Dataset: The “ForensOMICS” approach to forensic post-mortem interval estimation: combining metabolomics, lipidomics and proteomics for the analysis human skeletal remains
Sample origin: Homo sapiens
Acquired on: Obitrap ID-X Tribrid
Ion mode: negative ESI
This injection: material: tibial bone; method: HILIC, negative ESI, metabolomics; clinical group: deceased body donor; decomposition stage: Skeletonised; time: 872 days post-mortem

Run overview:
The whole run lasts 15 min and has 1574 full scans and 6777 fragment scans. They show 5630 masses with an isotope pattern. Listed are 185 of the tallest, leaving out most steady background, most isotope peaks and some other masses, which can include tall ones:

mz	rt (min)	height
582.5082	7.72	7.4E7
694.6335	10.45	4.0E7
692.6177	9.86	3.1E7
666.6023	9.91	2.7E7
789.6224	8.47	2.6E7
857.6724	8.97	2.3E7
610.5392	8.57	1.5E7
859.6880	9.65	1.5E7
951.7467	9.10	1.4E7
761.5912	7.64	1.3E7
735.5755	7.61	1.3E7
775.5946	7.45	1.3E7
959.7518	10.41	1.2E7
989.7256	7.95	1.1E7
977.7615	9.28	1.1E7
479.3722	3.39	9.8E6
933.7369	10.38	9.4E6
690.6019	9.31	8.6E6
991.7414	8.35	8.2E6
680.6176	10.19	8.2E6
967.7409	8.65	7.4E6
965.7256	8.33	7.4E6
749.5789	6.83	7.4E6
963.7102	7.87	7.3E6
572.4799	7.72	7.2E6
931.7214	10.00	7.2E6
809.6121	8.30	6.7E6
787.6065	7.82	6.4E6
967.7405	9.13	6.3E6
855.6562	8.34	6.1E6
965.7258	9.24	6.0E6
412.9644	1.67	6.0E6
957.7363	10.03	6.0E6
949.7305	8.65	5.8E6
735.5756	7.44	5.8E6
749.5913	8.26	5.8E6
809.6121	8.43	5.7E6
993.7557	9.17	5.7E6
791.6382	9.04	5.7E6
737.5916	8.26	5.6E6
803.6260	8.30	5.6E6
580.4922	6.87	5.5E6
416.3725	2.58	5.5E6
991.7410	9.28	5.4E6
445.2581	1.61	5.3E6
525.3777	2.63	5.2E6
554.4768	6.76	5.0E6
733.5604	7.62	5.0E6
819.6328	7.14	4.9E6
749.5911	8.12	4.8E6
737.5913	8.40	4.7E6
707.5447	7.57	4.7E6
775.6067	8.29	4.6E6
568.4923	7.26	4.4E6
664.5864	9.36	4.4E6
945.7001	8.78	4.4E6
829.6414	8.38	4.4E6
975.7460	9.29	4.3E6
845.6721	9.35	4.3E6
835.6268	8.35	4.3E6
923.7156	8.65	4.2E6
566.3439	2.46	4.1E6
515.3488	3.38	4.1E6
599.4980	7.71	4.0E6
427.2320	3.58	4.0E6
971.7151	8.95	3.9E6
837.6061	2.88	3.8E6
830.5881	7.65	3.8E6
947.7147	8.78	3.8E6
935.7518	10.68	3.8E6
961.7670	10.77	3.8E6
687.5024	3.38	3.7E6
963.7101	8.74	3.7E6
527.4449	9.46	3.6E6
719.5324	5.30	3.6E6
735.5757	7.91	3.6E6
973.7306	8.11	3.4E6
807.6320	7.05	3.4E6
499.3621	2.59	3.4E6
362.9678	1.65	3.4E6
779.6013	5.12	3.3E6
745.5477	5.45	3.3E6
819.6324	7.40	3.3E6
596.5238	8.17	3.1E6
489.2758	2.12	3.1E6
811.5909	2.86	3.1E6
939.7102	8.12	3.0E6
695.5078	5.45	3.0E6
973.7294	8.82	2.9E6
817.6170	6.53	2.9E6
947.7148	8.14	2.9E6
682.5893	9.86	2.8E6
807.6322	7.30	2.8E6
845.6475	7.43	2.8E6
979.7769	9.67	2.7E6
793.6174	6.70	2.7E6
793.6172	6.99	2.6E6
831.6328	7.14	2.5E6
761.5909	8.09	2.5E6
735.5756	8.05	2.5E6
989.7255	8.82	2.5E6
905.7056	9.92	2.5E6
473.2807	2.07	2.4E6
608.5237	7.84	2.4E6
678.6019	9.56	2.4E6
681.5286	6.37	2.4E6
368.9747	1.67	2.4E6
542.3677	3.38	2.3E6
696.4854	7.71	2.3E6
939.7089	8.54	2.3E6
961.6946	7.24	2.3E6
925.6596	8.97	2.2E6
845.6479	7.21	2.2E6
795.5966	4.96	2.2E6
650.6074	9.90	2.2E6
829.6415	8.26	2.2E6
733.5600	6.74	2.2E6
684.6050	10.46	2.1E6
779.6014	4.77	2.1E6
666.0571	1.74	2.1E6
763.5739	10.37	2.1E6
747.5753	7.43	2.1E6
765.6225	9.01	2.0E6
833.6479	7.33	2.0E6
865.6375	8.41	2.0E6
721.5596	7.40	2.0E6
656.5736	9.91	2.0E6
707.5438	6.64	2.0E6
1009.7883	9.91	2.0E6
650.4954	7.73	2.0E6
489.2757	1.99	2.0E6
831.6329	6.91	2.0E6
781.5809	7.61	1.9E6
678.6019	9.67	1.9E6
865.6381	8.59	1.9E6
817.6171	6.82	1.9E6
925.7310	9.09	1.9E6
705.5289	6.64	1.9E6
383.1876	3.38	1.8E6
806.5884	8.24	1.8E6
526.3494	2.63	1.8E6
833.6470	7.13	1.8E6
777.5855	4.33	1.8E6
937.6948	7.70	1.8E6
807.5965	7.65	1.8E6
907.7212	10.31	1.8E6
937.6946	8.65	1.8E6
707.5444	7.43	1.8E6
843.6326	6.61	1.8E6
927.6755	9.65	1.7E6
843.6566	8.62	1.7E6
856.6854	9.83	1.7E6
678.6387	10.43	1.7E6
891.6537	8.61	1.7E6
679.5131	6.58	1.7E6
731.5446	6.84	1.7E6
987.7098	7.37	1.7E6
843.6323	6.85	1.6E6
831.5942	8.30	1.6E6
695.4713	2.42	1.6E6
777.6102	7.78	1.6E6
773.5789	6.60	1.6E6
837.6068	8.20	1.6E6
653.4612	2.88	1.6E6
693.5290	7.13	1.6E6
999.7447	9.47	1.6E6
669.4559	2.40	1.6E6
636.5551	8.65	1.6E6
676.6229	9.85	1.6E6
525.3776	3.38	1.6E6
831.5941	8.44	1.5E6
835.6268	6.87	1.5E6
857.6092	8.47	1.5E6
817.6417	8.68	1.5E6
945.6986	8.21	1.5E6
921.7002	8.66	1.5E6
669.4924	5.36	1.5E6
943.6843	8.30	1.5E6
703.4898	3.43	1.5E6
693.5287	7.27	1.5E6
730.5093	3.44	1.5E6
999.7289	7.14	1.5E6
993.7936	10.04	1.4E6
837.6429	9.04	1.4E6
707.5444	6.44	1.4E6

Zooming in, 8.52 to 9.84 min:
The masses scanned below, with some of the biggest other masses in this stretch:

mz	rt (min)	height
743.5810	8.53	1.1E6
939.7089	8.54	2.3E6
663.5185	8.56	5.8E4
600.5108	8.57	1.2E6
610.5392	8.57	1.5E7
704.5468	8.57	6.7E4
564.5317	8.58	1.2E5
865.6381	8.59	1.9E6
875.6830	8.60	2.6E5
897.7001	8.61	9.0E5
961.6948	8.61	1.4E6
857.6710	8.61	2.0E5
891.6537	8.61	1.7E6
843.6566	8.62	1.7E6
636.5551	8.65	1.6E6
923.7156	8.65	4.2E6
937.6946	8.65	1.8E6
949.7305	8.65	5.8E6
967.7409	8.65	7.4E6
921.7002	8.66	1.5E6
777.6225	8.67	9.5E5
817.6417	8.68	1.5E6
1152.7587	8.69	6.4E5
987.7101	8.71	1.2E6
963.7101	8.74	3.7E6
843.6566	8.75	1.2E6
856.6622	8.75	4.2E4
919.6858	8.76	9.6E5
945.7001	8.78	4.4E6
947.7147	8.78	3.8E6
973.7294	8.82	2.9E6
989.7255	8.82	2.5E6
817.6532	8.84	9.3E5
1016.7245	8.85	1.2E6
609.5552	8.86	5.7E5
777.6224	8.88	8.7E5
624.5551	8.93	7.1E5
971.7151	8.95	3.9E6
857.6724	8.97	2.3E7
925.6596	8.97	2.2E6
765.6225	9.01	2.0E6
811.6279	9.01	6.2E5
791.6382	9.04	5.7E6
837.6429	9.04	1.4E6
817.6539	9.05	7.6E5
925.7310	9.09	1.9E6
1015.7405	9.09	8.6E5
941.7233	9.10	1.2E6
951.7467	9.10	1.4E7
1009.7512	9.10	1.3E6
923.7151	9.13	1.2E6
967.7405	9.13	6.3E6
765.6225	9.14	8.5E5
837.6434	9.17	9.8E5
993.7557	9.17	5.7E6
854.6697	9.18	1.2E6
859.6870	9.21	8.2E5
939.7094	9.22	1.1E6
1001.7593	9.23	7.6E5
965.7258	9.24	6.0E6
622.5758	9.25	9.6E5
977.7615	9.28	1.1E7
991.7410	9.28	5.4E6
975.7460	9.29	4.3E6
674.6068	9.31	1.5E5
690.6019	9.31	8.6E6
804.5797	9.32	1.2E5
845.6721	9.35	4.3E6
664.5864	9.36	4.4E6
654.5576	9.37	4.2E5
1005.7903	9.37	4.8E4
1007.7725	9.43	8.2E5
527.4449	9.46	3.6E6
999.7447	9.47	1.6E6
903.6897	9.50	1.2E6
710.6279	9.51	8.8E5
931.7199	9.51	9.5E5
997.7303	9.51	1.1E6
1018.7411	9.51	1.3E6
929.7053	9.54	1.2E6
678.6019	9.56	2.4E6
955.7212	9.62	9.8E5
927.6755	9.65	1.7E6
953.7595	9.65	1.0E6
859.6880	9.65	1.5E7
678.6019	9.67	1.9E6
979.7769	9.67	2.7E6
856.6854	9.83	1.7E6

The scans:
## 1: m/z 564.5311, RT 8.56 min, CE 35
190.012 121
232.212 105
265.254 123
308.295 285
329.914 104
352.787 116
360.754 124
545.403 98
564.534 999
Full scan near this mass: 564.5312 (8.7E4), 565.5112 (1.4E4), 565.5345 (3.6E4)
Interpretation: Tentative composition C36H70NO3-. A better scan would help confirm this.

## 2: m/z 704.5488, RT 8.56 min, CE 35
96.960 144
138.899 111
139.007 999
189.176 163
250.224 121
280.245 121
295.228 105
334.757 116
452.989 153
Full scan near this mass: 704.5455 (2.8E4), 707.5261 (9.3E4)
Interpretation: Tentative composition C40H75NNaO7-. Another ion of the same compound would help confirm this. Some main peaks are unassigned, so the spectrum may be mixed.

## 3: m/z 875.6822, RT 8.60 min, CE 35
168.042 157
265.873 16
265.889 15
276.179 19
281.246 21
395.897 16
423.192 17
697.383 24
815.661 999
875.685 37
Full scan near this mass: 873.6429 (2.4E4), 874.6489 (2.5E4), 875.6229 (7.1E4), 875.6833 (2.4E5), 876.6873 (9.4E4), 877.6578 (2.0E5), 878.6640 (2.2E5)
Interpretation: Likely the lipid SM 42:1;O3 (C47H95N2O7P, [M+HCOO]-).
Annotated peaks:
- 875.685: C48H96N2O9P- (precursor)
- 815.661: C46H92N2O7P- (loss of C2H4O2)
- 168.042: C4H11NO4P-

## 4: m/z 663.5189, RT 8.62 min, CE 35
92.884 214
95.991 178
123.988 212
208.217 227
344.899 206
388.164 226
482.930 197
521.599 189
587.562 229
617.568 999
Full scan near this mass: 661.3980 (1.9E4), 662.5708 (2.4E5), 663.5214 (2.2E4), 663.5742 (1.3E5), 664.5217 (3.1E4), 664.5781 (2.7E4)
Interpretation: Reads as inorganic or metal-containing ion. The spectrum may be mixed.

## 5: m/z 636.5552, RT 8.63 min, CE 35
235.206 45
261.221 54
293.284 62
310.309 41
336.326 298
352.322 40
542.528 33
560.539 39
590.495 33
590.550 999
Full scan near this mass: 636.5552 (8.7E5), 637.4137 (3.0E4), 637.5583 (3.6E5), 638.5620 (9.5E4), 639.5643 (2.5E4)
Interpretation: Ion formula C39H74NO5-; adduct and structure open. Class: Fatty Acyls.
Annotated peaks:
- 590.550: C38H72NO3- (loss of CH2O2)
- 352.322: C22H42NO2-
- 336.326: C22H42NO-
- 310.309: C20H40NO-
- 293.284: C20H37O-
- 261.221: C18H29O-
- 235.206: C16H27O-

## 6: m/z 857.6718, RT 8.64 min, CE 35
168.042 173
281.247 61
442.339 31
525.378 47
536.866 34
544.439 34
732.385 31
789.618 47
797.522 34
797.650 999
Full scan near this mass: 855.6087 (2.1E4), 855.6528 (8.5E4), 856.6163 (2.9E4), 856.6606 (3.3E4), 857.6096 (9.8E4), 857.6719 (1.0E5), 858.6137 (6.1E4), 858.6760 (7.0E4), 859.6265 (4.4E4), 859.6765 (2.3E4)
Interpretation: sphingomyelin; SM 42:2;O2; C47H93N2O6P; [M+HCOO]-.
Annotated peaks:
- 797.650: C46H90N2O6P- (loss of C2H4O2)
- 281.247: C18H33O2-
- 168.042: C4H11NO4P-

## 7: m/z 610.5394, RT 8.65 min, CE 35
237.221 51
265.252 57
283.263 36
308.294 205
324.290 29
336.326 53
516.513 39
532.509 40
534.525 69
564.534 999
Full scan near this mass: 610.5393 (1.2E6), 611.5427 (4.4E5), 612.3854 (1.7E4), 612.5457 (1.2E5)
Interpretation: Elutes with scan 1, and together they fit one molecule, C36H71NO3, as [M-H]- there and [M+HCOO]- here. So this ion is probably C37H72NO5-.
Annotated peaks:
- 564.534: C36H70NO3- (loss of CH2O2)
- 534.525: C35H68NO2- (loss of C2H4O3)
- 532.509: C35H66NO2- (loss of C2H6O3)
- 336.326: C22H42NO-
- 308.294: C20H38NO-
- 265.252: C18H33O-
- 237.221: C16H29O-

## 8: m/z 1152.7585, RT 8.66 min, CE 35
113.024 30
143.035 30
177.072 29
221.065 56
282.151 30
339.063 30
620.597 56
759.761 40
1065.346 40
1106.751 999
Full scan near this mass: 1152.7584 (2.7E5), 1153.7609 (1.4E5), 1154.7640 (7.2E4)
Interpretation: Ion formula C59H110NO20-; adduct and structure open. Class: Sphingolipids.
Annotated peaks:
- 1106.751: C58H108NO18- (loss of CH2O2)
- 221.065: C8H13O7-

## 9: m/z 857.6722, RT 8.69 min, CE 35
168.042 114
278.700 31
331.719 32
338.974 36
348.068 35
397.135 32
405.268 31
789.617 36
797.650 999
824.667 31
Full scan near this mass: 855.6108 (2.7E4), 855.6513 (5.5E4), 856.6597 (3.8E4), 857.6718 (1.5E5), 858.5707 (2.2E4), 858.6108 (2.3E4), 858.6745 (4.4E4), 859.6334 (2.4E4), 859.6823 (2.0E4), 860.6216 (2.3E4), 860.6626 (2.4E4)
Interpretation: [M+HCOO]- of SM 42:2;O2, C47H93N2O6P (rule-based lipid annotation).
Annotated peaks:
- 797.650: C46H90N2O6P- (loss of C2H4O2)
- 168.042: C4H11NO4P-

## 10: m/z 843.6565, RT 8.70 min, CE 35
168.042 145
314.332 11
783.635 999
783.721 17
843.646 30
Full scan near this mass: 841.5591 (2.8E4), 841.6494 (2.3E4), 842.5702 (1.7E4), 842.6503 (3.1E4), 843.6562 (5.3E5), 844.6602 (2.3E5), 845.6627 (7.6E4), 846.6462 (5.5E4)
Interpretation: Lipid SM 41:2;O2 (C46H91N2O6P, [M+HCOO]-); chains and positions are not fixed.
Annotated peaks:
- 783.635: C45H88N2O6P- (loss of C2H4O2)
- 168.042: C4H11NO4P-

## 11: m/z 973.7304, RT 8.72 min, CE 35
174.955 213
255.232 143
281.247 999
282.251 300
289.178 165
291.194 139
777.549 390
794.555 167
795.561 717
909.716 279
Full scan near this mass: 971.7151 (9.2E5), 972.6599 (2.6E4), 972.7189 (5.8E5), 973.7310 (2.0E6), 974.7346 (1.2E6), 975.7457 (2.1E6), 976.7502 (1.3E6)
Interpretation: Ion formula C58H101O11-; adduct and structure open.
Annotated peaks:
- 909.716: C57H97O8- (loss of CH2O2 + H2O)
- 795.561: C45H79O11- (loss of C13H22)
- 777.549: C45H77O10- (loss of C13H24O)
- 291.194: C18H27O3-
- 289.178: C18H25O3-
- 281.247: C18H33O2-
- 255.232: C16H31O2-

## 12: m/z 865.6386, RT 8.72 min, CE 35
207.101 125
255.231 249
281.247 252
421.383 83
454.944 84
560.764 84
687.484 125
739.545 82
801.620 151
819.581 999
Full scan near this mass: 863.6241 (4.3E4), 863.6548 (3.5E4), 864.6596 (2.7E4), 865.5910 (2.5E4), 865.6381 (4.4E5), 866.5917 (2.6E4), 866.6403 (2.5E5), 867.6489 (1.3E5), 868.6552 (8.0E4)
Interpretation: Ion formula C47H91N2NaO8P-; adduct and structure open. Another ion of the same compound would help confirm this.
Annotated peaks:
- 819.581: C46H85NaO8P- (loss of CH6N2)
- 255.231: C16H31O2-

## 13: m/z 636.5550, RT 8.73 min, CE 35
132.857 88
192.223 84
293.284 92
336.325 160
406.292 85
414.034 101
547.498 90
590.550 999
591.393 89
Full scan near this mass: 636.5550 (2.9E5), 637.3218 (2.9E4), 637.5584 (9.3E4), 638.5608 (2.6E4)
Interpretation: Ion formula C39H74NO5-; adduct and structure open. Class: Fatty Acyls.
Annotated peaks:
- 590.550: C38H72NO3- (loss of CH2O2)
- 336.325: C22H42NO-
- 293.284: C20H37O-

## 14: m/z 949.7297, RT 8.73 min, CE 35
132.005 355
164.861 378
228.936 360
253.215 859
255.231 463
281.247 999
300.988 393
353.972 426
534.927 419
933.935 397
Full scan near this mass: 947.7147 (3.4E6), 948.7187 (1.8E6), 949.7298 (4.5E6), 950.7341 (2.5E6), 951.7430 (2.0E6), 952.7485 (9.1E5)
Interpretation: Tentative composition C63H97O6-. A better scan would help confirm this. Some main peaks are unassigned, so the spectrum may be mixed.

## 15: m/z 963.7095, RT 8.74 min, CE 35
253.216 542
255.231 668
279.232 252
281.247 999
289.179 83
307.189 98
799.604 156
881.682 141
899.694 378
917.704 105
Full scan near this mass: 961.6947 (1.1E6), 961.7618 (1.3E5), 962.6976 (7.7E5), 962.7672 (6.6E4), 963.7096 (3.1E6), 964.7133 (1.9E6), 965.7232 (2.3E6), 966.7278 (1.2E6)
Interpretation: Tentative composition C56H99O12-.
Annotated peaks:
- 917.704: C55H97O10- (loss of CH2O2)
- 899.694: C55H95O9- (loss of CH2O2 + H2O)
- 881.682: C55H93O8-
- 799.604: C49H83O8- (loss of C7H16O4)
- 307.189: C18H27O4-
- 289.179: C18H25O3-
- 281.247: C18H33O2-
- 279.232: C18H31O2-
- 255.231: C16H31O2-
- 253.216: C16H29O2-

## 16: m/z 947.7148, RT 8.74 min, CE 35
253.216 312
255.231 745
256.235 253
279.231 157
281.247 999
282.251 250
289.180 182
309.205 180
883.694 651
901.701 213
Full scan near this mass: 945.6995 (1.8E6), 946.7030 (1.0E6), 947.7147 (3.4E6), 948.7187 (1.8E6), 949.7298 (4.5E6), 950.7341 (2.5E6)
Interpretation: Tentative composition C56H99O11-.
Annotated peaks:
- 883.694: C55H95O8- (loss of CH2O2 + H2O)
- 309.205: C18H29O4-
- 289.180: C18H25O3-
- 281.247: C18H33O2-
- 279.231: C18H31O2-
- 255.231: C16H31O2-
- 253.216: C16H29O2-

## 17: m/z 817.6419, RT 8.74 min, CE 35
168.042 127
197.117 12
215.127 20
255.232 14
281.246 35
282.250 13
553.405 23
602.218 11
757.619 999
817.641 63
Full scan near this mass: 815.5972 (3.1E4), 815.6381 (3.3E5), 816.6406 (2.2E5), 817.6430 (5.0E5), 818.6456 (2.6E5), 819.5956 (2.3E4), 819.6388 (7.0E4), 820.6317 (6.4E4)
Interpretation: SM 39:1;O2, C44H89N2O6P, [M+HCOO]-; sphingomyelin by its class-specific fragments.
Annotated peaks:
- 817.641: C45H90N2O8P- (precursor)
- 757.619: C43H86N2O6P- (loss of C2H4O2)
- 168.042: C4H11NO4P-

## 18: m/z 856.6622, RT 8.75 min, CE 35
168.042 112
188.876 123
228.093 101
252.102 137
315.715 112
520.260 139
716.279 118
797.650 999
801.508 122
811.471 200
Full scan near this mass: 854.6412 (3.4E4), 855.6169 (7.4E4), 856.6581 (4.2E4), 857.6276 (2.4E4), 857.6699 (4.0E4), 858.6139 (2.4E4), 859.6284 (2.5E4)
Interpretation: Tentative composition C48H92N2O8P-. What was isolated is the M+1 isotope of that ion.

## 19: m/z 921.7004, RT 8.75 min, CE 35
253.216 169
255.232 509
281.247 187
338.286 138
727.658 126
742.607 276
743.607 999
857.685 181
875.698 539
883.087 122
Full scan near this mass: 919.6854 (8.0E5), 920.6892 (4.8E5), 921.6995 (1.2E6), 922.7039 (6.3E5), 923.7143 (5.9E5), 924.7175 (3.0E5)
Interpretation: Precursor loses CH2O2 to 875.698, CH2O2 + H2O to 857.685.

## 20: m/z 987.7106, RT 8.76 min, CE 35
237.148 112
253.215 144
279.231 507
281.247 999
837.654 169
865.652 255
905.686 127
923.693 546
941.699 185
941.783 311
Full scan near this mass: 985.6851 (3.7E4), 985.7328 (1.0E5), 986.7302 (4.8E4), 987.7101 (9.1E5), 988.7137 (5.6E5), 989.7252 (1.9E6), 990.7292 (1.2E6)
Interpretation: Precursor loses CH2O2 to 941.699, CH2O2 + H2O to 923.693.

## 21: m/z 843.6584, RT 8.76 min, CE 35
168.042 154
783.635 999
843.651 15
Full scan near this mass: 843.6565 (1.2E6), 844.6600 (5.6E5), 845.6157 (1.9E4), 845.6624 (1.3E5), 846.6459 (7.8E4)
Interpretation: Lipid SM 41:2;O2 (C46H91N2O6P, [M+HCOO]-); chains and positions are not fixed.
Annotated peaks:
- 843.651: C47H92N2O8P- (precursor)
- 783.635: C45H88N2O6P- (loss of C2H4O2)
- 168.042: C4H11NO4P-

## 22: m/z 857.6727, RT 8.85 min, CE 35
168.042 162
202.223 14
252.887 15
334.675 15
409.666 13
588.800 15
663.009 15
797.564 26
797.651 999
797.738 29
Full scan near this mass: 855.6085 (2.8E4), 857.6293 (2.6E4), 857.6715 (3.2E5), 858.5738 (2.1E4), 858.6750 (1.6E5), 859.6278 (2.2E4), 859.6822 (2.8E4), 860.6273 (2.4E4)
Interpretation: SM 42:2;O2, C47H93N2O6P, [M+HCOO]-; sphingomyelin by its class-specific fragments.
Annotated peaks:
- 797.651: C46H90N2O6P- (loss of C2H4O2)
- 168.042: C4H11NO4P-

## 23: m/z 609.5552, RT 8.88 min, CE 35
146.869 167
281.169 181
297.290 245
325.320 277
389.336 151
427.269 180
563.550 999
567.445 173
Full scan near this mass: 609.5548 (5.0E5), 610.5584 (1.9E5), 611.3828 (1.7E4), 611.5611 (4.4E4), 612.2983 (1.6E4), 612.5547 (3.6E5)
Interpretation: Ion formula C37H73N2O4-; adduct and structure open. Class: Fatty Acyls.
Annotated peaks:
- 563.550: C36H71N2O2- (loss of CH2O2)
- 389.336: C21H45N2O4-
- 325.320: C20H41N2O-
- 297.290: C18H37N2O-

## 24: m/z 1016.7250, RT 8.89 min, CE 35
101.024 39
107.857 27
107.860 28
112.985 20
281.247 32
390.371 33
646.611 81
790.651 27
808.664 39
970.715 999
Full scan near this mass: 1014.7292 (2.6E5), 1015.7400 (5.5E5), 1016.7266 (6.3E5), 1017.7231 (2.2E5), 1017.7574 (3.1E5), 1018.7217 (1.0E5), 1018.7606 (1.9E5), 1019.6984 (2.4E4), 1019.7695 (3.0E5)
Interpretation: Ion C55H102NO15-, likely [M+HCOO]- of C54H101NO13; structure open. Class: Sphingolipids.
Annotated peaks:
- 970.715: C54H100NO13- (loss of CH2O2)
- 646.611: C42H80NO3-

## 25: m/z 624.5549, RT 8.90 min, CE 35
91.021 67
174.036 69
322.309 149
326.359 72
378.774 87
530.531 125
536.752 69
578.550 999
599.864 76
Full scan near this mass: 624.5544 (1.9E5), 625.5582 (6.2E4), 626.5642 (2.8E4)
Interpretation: Ion formula C38H74NO5-; adduct and structure open. Class: Sphingolipids.
Annotated peaks:
- 578.550: C37H72NO3- (loss of CH2O2)
- 530.531: C36H68NO- (loss of C2H6O4)
- 322.309: C21H40NO-

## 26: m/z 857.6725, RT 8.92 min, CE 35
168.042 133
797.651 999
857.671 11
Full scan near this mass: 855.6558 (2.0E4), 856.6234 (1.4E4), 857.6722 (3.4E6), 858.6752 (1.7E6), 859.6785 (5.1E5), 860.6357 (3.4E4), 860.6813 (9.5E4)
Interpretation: Lipid SM 42:2;O2 (C47H93N2O6P, [M+HCOO]-); chains and positions are not fixed.
Annotated peaks:
- 857.671: C48H94N2O8P- (precursor)
- 797.651: C46H90N2O6P- (loss of C2H4O2)
- 168.042: C4H11NO4P-

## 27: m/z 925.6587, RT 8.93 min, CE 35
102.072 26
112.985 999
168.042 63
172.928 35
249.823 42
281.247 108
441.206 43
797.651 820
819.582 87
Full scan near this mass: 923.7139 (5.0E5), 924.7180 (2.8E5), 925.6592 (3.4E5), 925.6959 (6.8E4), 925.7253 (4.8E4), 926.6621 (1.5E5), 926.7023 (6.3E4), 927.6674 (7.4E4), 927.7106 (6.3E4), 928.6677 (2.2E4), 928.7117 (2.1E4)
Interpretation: Appears at about the same time as scan 22, and together they fit one molecule, C47H93N2O6P, as [M+HCOO]- there and [M+HCOO+HCOONa]- here. That would make the ion C49H95N2NaO10P-.
Annotated peaks:
- 112.985: C2H2NaO4-

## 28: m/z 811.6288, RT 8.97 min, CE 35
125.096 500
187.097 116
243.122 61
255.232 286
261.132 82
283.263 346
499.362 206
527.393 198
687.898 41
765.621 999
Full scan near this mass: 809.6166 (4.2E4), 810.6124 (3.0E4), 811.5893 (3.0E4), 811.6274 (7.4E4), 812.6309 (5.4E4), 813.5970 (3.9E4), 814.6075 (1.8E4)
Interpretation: Ion formula C47H87O10-; adduct and structure open. Class: Glycerolipids.
Annotated peaks:
- 765.621: C46H85O8- (loss of CH2O2)
- 527.393: C30H55O7-
- 499.362: C28H51O7-
- 283.263: C18H35O2-
- 261.132: C12H21O6-
- 255.232: C16H31O2-
- 243.122: C12H19O5-
- 187.097: C9H15O4-
- 125.096: C8H13O-

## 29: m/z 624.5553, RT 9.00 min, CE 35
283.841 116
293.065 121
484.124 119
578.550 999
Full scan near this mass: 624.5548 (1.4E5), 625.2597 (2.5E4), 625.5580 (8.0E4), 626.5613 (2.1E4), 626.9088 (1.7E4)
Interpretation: Ion formula C38H74NO5-; adduct and structure open. Class: Sphingolipids.
Annotated peaks:
- 578.550: C37H72NO3- (loss of CH2O2)

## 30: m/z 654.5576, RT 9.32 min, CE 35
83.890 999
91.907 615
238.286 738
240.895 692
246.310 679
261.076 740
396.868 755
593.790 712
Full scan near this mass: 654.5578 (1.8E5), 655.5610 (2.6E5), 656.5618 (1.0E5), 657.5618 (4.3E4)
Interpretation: Reads as inorganic or metal-containing ion.

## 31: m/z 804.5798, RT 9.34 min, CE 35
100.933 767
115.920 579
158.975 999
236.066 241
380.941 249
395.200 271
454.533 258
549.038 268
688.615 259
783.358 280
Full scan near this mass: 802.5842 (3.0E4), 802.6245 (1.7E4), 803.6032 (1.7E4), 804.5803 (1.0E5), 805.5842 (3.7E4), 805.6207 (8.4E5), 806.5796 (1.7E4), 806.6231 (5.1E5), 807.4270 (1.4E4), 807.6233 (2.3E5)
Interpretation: Tentative composition C42H82ClF3NO7-. Another ion of the same compound would help confirm this.

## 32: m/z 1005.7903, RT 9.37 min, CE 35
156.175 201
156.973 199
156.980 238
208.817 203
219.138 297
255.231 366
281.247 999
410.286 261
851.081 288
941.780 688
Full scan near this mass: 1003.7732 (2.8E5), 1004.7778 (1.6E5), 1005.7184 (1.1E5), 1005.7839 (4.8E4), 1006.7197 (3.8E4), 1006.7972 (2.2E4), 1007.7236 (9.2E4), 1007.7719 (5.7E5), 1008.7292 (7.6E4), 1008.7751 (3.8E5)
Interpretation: Tentative composition C67H105O6-. The spectrum may be mixed.
Annotated peaks:
- 941.780: C66H101O3- (loss of CH2O2 + H2O)
- 281.247: C18H33O2-
- 255.231: C16H31O2-
- 219.138: C14H19O2-

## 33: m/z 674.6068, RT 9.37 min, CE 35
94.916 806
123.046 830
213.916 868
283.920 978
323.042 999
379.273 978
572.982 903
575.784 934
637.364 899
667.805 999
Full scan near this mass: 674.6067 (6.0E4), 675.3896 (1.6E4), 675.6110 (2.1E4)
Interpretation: Tentative composition C43H80NO4-. Another ion of the same compound would help confirm this. Some main peaks are unassigned, so the spectrum may be mixed.

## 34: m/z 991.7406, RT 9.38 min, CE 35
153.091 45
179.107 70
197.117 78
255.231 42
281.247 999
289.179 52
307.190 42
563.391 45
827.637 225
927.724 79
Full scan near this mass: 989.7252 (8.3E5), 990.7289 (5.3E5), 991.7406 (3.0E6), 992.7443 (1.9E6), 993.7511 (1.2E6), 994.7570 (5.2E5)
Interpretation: Tentative composition C58H103O12-.
Annotated peaks:
- 927.724: C57H99O9- (loss of CH2O2 + H2O)
- 827.637: C51H87O8- (loss of C7H16O4)
- 563.391: C33H55O7-
- 307.190: C18H27O4-
- 289.179: C18H25O3-
- 281.247: C18H33O2-
- 255.231: C16H31O2-
- 197.117: C11H17O3-
- 179.107: C11H15O2-
- 153.091: C9H13O2-

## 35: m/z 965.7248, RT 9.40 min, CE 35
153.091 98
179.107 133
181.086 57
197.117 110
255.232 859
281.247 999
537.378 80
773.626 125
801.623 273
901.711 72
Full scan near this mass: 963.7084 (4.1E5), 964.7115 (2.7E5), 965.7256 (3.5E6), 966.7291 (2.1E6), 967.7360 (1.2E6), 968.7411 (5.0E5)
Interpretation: Tentative composition C56H101O12-.
Annotated peaks:
- 901.711: C55H97O9- (loss of CH2O2 + H2O)
- 801.623: C49H85O8- (loss of C7H16O4)
- 773.626: C48H85O7- (loss of C8H16O5)
- 537.378: C31H53O7-
- 281.247: C18H33O2-
- 255.232: C16H31O2-
- 197.117: C11H17O3-
- 181.086: C10H13O3-
- 179.107: C11H15O2-
- 153.091: C9H13O2-

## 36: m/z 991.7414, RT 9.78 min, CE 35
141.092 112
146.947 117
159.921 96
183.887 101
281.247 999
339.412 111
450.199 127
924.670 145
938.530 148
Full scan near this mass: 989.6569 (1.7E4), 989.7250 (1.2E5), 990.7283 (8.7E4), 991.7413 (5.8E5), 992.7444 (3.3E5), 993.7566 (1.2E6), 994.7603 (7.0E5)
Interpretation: Tentative composition C58H103O12-. Another ion of the same compound would help confirm this.
Annotated peaks:
- 281.247: C18H33O2-
- 141.092: C8H13O2-

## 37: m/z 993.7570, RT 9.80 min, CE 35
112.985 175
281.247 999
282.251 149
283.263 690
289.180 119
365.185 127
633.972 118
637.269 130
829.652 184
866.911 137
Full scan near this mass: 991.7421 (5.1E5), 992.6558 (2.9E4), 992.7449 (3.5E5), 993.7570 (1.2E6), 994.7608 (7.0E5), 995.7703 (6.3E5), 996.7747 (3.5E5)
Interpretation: Tentative composition C58H105O12-. Another ion of the same compound would help confirm this.
Annotated peaks:
- 829.652: C51H89O8- (loss of C7H16O4)
- 289.180: C18H25O3-
- 283.263: C18H35O2-
- 281.247: C18H33O2-

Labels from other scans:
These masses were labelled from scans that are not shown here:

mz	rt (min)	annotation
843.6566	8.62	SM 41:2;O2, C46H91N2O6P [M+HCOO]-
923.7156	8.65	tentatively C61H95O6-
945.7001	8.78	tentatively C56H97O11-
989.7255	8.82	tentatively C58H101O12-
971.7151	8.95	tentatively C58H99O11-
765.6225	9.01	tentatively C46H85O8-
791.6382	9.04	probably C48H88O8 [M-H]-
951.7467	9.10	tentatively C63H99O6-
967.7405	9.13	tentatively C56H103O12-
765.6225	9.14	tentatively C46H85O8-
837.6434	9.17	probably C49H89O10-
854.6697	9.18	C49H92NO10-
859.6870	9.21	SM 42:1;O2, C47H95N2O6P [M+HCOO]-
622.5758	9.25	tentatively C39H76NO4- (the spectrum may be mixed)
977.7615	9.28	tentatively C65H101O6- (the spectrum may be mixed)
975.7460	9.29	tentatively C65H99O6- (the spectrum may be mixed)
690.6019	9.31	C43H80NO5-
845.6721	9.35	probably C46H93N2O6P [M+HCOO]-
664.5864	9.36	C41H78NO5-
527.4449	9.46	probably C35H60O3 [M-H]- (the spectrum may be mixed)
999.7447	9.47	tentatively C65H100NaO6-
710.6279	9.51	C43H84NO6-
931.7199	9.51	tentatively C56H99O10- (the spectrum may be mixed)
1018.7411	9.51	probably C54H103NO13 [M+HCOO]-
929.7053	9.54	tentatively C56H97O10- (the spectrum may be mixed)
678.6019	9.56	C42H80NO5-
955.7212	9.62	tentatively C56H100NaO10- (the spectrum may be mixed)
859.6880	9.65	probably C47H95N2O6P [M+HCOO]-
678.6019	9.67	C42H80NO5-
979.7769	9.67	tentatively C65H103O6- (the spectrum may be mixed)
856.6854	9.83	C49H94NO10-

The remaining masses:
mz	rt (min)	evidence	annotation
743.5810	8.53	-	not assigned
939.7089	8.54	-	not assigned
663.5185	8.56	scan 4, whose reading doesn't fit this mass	not assigned
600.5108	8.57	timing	probably [M+Cl]- of the molecule that gives 610.5392 (C36H71NO3)
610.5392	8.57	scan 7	C37H72NO5-, which with 564.5317 and 600.5108 fits [M+HCOO]- of C36H71NO3
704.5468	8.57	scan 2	tentatively C40H75NNaO7- (the spectrum may be mixed)
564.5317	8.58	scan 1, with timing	probably [M-H]- of the molecule that gives 610.5392 (C36H71NO3)
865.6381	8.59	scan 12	probably C47H91N2NaO8P-
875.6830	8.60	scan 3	likely SM 42:1;O3, C47H95N2O7P [M+HCOO]-
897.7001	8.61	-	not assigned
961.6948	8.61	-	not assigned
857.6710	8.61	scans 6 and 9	SM 42:2;O2, C47H93N2O6P [M+HCOO]-
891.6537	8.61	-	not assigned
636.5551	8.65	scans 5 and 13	C39H74NO5-
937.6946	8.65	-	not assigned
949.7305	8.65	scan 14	tentatively C63H97O6- (the spectrum may be mixed)
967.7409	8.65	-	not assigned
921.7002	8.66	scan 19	not assigned
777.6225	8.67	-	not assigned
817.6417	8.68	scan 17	SM 39:1;O2, C44H89N2O6P [M+HCOO]-
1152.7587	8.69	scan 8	C59H110NO20-
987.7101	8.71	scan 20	not assigned
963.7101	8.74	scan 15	tentatively C56H99O12-
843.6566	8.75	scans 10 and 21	SM 41:2;O2, C46H91N2O6P [M+HCOO]-
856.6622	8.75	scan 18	perhaps an isotope peak of C48H92N2O8P-
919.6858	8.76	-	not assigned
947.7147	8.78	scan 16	tentatively C56H99O11-
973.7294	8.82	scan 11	C58H101O11-
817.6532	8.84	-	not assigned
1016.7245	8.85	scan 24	probably C54H101NO13 [M+HCOO]-
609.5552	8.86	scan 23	C37H73N2O4-
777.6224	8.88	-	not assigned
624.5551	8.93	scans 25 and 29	C38H74NO5-
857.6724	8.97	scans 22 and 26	SM 42:2;O2, C47H93N2O6P [M+HCOO]-
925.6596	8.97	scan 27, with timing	probably [M+HCOO+HCOONa]- of the molecule that gives 857.6724 (SM 42:2;O2)
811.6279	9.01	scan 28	C47H87O10-
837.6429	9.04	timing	probably [M+HCOO]- of the molecule that gives 791.6382 (C48H88O8)
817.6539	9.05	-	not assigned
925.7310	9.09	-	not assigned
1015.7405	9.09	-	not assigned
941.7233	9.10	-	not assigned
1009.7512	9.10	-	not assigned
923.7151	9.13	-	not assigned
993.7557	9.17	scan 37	tentatively C58H105O12-
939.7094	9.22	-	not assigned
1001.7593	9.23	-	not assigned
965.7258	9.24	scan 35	tentatively C56H101O12-
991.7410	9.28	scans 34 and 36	tentatively C58H103O12-
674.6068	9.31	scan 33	tentatively C43H80NO4- (the spectrum may be mixed)
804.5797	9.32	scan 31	tentatively C42H82ClF3NO7-
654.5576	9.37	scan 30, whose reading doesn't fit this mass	not assigned
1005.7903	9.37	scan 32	tentatively C67H105O6- (the spectrum may be mixed)
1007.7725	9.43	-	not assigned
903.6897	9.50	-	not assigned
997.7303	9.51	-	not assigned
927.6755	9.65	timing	probably [M+HCOO+HCOONa]- of the molecule that gives 859.6880 (C47H95N2O6P)
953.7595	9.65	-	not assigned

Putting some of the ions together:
- At 8.57 min, 3 masses probably come from one molecule, C36H71NO3: 610.5392 [M+HCOO]-, 564.5317 [M-H]- and 600.5108 [M+Cl]-.
- At 8.97 min, 2 masses probably come from one molecule, SM 42:2;O2 (C47H93N2O6P): 857.6724 [M+HCOO]- and 925.6596 [M+HCOO+HCOONa]-.
- At 9.04 min, 2 masses probably come from one molecule, C48H88O8: 791.6382 [M-H]- and 837.6429 [M+HCOO]-.
- At 9.65 min, 2 masses probably come from one molecule, C47H95N2O6P: 859.6880 [M+HCOO]- and 927.6755 [M+HCOO+HCOONa]-.